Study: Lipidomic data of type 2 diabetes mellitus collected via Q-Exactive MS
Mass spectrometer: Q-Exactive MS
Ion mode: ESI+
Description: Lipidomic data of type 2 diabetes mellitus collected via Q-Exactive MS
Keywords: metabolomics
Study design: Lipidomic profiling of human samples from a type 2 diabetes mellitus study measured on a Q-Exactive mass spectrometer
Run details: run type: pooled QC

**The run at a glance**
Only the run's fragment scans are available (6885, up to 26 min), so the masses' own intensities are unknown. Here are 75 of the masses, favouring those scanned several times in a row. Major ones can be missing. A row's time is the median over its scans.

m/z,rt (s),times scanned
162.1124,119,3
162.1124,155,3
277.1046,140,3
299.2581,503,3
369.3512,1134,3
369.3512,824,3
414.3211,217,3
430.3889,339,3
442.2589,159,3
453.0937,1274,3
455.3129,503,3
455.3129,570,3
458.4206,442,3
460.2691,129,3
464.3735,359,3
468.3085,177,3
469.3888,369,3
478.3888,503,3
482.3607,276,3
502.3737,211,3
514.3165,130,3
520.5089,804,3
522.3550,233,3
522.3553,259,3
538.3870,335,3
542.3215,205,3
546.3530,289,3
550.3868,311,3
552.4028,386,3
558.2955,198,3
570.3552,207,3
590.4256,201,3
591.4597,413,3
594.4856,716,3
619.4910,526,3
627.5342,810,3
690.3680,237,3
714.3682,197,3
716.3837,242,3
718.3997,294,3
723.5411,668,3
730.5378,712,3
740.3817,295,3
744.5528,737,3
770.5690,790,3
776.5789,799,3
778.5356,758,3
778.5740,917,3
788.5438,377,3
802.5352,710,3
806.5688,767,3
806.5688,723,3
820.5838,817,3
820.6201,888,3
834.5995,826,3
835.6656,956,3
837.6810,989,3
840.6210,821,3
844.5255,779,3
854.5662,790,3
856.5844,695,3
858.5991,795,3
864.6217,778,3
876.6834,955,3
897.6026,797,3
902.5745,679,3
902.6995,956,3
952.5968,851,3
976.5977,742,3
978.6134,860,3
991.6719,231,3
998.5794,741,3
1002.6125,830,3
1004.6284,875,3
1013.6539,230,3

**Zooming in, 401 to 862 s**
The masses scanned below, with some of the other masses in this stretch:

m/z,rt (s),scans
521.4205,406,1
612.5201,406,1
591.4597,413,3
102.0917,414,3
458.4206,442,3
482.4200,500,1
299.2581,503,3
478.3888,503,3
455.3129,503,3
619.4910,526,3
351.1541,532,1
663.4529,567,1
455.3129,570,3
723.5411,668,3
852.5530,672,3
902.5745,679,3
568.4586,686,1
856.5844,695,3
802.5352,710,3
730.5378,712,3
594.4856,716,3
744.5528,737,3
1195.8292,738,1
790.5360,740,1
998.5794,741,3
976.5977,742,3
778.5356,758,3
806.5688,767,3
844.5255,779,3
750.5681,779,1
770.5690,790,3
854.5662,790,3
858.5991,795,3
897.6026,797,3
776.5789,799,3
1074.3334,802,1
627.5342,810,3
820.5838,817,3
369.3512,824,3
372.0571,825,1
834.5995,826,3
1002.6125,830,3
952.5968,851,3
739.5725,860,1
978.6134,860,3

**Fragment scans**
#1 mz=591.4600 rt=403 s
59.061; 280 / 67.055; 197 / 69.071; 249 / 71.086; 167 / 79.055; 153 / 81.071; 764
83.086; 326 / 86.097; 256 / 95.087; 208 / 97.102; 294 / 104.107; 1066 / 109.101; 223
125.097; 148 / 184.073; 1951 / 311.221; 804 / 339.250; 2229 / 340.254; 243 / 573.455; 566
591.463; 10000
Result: Small ions: 125.097 C8H13O+, 109.101 C8H13+, 104.107 C5H14NO+, 97.102 C7H13+, 86.097 C5H12N+, 83.086 C6H11+, 81.071 C6H9+, 79.055 C6H7+, 71.086 C5H11+, 69.071 C5H9+. Possible markers: 104.107 (choline). No confident formula. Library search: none.

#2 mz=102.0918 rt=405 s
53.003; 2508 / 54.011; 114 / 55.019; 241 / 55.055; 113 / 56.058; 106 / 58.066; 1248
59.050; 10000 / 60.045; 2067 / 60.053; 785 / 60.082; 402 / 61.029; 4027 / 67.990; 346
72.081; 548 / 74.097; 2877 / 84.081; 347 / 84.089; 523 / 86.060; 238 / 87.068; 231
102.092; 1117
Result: Tentative composition C5H12NO+. Estimated probability 0.90.
Fragment ions:
102.092: C5H12NO+ (precursor)
74.097: C4H12N+ (CO lost)
72.081: C4H10N+ (CH2O lost)
60.082: C3H10N+ (C2H2O lost)
60.045: C2H6NO+ (C3H6 lost)
59.050: C3H7O+ (C2H5N lost)
58.066: C3H8N+ (C2H4O lost)

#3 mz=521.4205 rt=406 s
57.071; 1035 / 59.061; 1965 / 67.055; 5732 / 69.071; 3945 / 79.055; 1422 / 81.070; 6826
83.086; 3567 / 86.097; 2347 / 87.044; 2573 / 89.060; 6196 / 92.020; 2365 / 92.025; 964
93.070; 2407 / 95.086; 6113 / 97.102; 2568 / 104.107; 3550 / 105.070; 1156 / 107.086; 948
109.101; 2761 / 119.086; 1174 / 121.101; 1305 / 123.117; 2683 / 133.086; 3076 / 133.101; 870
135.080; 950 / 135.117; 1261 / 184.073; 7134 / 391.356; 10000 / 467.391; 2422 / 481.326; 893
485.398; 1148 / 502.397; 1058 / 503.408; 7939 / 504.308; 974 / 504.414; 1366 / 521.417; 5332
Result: Losses from the precursor: 3 H2O to 467.391. Small ions: 135.080 C9H11O+, 133.101 C10H13+, 123.117 C9H15+, 121.101 C9H13+, 119.086 C9H11+, 109.101 C8H13+, 107.086 C8H11+, 105.070 C8H9+, 104.107 C5H14NO+, 97.102 C7H13+, 95.086 C7H11+, 93.070 C7H9+, 89.060 C4H9O2+, 87.044 C4H7O2+, 86.097 C5H12N+, 83.086 C6H11+, 81.070 C6H9+, 79.055 C6H7+, 69.071 C5H9+, 67.055 C5H7+. Possible markers: 104.107 (choline), 89.060 (polyethylene glycol unit). No confident formula. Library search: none.

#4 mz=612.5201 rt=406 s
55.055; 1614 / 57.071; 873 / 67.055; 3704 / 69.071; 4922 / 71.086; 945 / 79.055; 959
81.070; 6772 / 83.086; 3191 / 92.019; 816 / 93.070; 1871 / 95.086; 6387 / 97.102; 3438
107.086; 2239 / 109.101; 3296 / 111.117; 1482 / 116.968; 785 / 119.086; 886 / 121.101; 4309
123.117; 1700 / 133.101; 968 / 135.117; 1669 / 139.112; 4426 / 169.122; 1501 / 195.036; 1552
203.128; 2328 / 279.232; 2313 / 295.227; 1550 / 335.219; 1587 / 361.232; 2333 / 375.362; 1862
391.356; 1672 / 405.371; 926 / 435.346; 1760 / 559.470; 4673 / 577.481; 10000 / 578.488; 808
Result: Tentative composition C36H70NO6+. Estimated probability 0.53.
Fragment ions:
295.227: C18H31O3+
279.232: C18H31O2+
203.128: C10H19O4+
169.122: C10H17O2+
139.112: C9H15O+
135.117: C10H15+
133.101: C10H13+
123.117: C9H15+
121.101: C9H13+
119.086: C9H11+
111.117: C8H15+
109.101: C8H13+
107.086: C8H11+
97.102: C7H13+
95.086: C7H11+
93.070: C7H9+
83.086: C6H11+
81.070: C6H9+
79.055: C6H7+
71.086: C5H11+
69.071: C5H9+
67.055: C5H7+
57.071: C4H9+
55.055: C4H7+

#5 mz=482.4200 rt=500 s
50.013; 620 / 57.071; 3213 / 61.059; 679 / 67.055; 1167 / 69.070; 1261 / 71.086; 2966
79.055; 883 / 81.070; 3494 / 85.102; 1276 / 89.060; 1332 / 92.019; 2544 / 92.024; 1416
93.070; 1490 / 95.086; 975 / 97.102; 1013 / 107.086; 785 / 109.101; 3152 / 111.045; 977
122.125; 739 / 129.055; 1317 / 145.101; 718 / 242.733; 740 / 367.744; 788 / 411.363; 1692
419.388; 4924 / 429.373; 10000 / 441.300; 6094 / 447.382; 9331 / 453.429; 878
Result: C29H56NO4+; most likely C29H52O4 as [M+NH4]+. No structure assigned. Estimated probability 0.96.
Fragment ions:
429.373: C29H49O2+ (2 H2O + NH3 lost)
411.363: C29H47O+
145.101: C11H13+
129.055: C6H9O3+
111.045: C6H7O2+
109.101: C8H13+
107.086: C8H11+
97.102: C7H13+
95.086: C7H11+
93.070: C7H9+
85.102: C6H13+
81.070: C6H9+
79.055: C6H7+
71.086: C5H11+
69.070: C5H9+
67.055: C5H7+
57.071: C4H9+

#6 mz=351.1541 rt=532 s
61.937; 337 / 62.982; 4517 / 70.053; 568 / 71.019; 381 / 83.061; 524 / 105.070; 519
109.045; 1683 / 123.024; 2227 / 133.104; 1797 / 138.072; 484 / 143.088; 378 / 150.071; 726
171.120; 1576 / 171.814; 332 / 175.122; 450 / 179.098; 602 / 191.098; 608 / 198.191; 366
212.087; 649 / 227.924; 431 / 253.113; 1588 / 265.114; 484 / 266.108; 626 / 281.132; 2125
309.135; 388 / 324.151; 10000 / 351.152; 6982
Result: Small ions: 105.070 C8H9+, 83.061 C4H7N2+. No confident formula. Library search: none.

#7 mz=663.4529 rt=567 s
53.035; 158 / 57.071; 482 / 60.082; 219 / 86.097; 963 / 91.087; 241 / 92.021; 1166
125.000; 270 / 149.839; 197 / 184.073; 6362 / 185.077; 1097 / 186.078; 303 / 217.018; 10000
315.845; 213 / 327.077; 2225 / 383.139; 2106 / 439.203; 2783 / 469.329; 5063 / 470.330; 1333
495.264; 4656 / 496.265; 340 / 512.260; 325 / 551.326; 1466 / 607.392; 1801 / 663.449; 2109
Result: Losses from the precursor: C4H8 to 607.392. Small ions: 86.097 C5H12N+. No confident formula. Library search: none.

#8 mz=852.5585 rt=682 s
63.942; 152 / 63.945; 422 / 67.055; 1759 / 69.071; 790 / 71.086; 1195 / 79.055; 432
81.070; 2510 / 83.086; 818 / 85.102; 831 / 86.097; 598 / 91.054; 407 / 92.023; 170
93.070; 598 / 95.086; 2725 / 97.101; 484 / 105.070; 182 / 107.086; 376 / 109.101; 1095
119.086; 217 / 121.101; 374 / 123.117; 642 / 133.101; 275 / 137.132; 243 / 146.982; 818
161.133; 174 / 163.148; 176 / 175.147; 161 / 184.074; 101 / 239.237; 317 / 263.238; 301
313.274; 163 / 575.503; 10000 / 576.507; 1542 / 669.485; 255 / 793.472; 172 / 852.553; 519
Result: Lipid PI 34:2 (C43H79O13P, [M+NH4]+); chains and positions are not fixed. Estimated probability 0.96.
Fragment ions:
852.553: C43H83NO13P+ (precursor)
575.503: C37H67O4+
123.117: C9H15+
109.101: C8H13+
97.101: C7H13+
95.086: C7H11+
93.070: C7H9+
91.054: C7H7+
85.102: C6H13+
83.086: C6H11+
81.070: C6H9+
79.055: C6H7+
71.086: C5H11+
69.071: C5H9+
67.055: C5H7+

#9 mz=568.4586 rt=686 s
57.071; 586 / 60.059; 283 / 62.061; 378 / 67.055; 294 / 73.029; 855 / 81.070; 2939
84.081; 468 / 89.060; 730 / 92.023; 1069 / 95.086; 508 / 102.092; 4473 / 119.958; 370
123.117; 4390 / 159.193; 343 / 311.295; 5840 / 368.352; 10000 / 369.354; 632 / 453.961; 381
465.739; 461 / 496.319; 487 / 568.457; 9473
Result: C33H62NO6+; most likely C33H61NO6 as [M+H]+. No structure assigned. Estimated probability 0.95. Likely class: Fatty Acyls.
Structure candidates for C33H61NO6 [M+H]+, most likely first:
CCCCCCCCCCCCCCCCCC(=O)OCCN1C(C)(C)CC(OC(=O)CCC(=O)O)CC1(C)C (in silico) (0.22)
not listed (0.78)
Fragment ions:
568.457: C33H62NO6+ (precursor)
368.352: C23H46NO2+
311.295: C20H39O2+
123.117: C9H15+
102.092: C5H12NO+
95.086: C7H11+
84.081: C5H10N+
81.070: C6H9+
73.029: C3H5O2+
57.071: C4H9+

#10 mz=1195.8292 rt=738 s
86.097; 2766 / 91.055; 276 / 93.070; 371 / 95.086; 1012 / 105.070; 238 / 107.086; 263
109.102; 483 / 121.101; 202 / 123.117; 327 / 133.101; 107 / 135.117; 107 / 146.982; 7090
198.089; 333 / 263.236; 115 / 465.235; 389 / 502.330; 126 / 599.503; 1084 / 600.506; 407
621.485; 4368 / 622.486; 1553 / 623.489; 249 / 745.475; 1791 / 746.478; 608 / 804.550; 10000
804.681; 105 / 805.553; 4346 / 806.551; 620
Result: Small ions: 95.086 C7H11+, 86.097 C5H12N+. No confident formula. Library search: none.

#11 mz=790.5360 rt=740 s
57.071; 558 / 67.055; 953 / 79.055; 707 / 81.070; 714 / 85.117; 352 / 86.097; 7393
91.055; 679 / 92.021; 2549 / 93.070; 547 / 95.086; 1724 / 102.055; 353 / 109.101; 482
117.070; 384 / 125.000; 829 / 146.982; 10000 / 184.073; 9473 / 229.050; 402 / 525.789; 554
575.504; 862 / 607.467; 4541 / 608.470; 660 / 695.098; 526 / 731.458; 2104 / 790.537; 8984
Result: Composition C43H78NNaO8P+; not identified further. Estimated probability 0.93. Likely class: Glycerophospholipids.
Fragment ions:
790.537: C43H78NNaO8P+ (precursor)
229.050: C13H9O4+
146.982: C2H5NaO4P+
109.101: C8H13+
95.086: C7H11+
93.070: C7H9+
91.055: C7H7+
86.097: C5H12N+
81.070: C6H9+
79.055: C6H7+
67.055: C5H7+
57.071: C4H9+

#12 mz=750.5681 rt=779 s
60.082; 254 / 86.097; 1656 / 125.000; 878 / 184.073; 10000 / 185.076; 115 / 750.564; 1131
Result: Composition C40H81NO9P+; not identified further. Estimated probability 1.00. Likely class: Glycerophospholipids.
Fragment ions:
750.564: C40H81NO9P+ (precursor)
184.073: C5H15NO4P+
125.000: C2H6O4P+
86.097: C5H12N+

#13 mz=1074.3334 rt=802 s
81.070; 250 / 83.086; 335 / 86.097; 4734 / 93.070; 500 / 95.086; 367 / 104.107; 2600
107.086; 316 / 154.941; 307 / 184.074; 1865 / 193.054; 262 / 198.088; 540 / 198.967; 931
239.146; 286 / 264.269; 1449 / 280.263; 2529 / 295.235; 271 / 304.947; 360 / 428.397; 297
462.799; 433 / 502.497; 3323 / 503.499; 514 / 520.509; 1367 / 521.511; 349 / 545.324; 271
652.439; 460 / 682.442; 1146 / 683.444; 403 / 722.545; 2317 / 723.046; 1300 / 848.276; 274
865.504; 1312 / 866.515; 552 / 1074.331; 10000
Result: Small ions: 107.086 C8H11+, 104.107 C5H14NO+, 95.086 C7H11+, 93.070 C7H9+, 86.097 C5H12N+, 83.086 C6H11+, 81.070 C6H9+. Possible markers: 104.107 (choline). No confident formula. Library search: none.

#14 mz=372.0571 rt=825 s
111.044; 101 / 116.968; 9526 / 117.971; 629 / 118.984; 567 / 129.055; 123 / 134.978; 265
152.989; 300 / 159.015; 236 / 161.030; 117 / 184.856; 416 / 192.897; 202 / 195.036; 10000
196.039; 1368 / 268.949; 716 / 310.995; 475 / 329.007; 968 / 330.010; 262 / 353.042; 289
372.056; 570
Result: Candidate ion formulas, none certain: C16H16FKN3O2S+ 0.59. Top candidate: [M+K]+ of C16H16FN3O2S. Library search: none.

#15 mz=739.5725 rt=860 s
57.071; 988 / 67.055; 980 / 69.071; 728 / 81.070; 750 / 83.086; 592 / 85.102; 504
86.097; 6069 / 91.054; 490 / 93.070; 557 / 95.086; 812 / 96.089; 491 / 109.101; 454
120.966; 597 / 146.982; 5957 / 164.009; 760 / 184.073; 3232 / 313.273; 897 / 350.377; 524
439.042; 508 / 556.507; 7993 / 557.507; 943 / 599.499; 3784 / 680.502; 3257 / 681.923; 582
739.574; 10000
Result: Likely the lipid SM 35:1;O2 (C40H81N2O6P, [M+Na]+). This ion alone may not settle the call. Estimated probability 0.72.
Fragment ions:
739.574: C40H81N2NaO6P+ (precursor)
680.502: C37H72NNaO6P+ (C3H9N lost)
556.507: C35H67NNaO2+
164.009: C2H8NNaO4P+
146.982: C2H5NaO4P+
109.101: C8H13+
95.086: C7H11+
93.070: C7H9+
91.054: C7H7+
86.097: C5H12N+
85.102: C6H13+
83.086: C6H11+
81.070: C6H9+
69.071: C5H9+
67.055: C5H7+
57.071: C4H9+

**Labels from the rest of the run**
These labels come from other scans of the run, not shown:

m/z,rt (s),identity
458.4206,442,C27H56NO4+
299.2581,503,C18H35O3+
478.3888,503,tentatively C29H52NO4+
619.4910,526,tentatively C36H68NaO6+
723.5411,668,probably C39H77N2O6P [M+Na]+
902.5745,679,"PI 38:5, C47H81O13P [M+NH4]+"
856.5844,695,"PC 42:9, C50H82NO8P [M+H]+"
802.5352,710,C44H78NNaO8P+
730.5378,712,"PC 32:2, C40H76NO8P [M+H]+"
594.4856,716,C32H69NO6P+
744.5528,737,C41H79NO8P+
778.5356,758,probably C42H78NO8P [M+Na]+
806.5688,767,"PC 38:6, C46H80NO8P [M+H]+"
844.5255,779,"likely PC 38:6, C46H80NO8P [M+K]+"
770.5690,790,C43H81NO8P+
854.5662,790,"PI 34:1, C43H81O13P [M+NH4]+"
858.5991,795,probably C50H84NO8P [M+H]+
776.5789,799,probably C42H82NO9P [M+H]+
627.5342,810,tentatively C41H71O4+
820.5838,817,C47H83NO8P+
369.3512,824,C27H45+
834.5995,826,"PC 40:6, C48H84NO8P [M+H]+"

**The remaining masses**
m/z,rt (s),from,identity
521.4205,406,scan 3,not assigned
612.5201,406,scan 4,tentatively C36H70NO6+
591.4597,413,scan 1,not assigned
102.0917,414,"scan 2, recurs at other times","tentatively C5H12NO+ (perhaps background, or a peak's tail)"
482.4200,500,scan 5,probably C29H52O4 [M+NH4]+
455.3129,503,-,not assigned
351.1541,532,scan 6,not assigned
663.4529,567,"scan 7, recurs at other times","not assigned (perhaps background, or a peak's tail)"
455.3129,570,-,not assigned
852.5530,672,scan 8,"PI 34:2, C43H79O13P [M+NH4]+"
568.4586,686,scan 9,probably C33H61NO6 [M+H]+
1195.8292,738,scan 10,not assigned
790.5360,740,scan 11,C43H78NNaO8P+
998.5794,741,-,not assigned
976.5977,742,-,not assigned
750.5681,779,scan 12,C40H81NO9P+
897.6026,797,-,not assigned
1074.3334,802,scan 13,not assigned
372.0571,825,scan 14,not assigned
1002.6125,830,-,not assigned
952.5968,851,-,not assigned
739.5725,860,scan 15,"likely SM 35:1;O2, C40H81N2O6P [M+Na]+"
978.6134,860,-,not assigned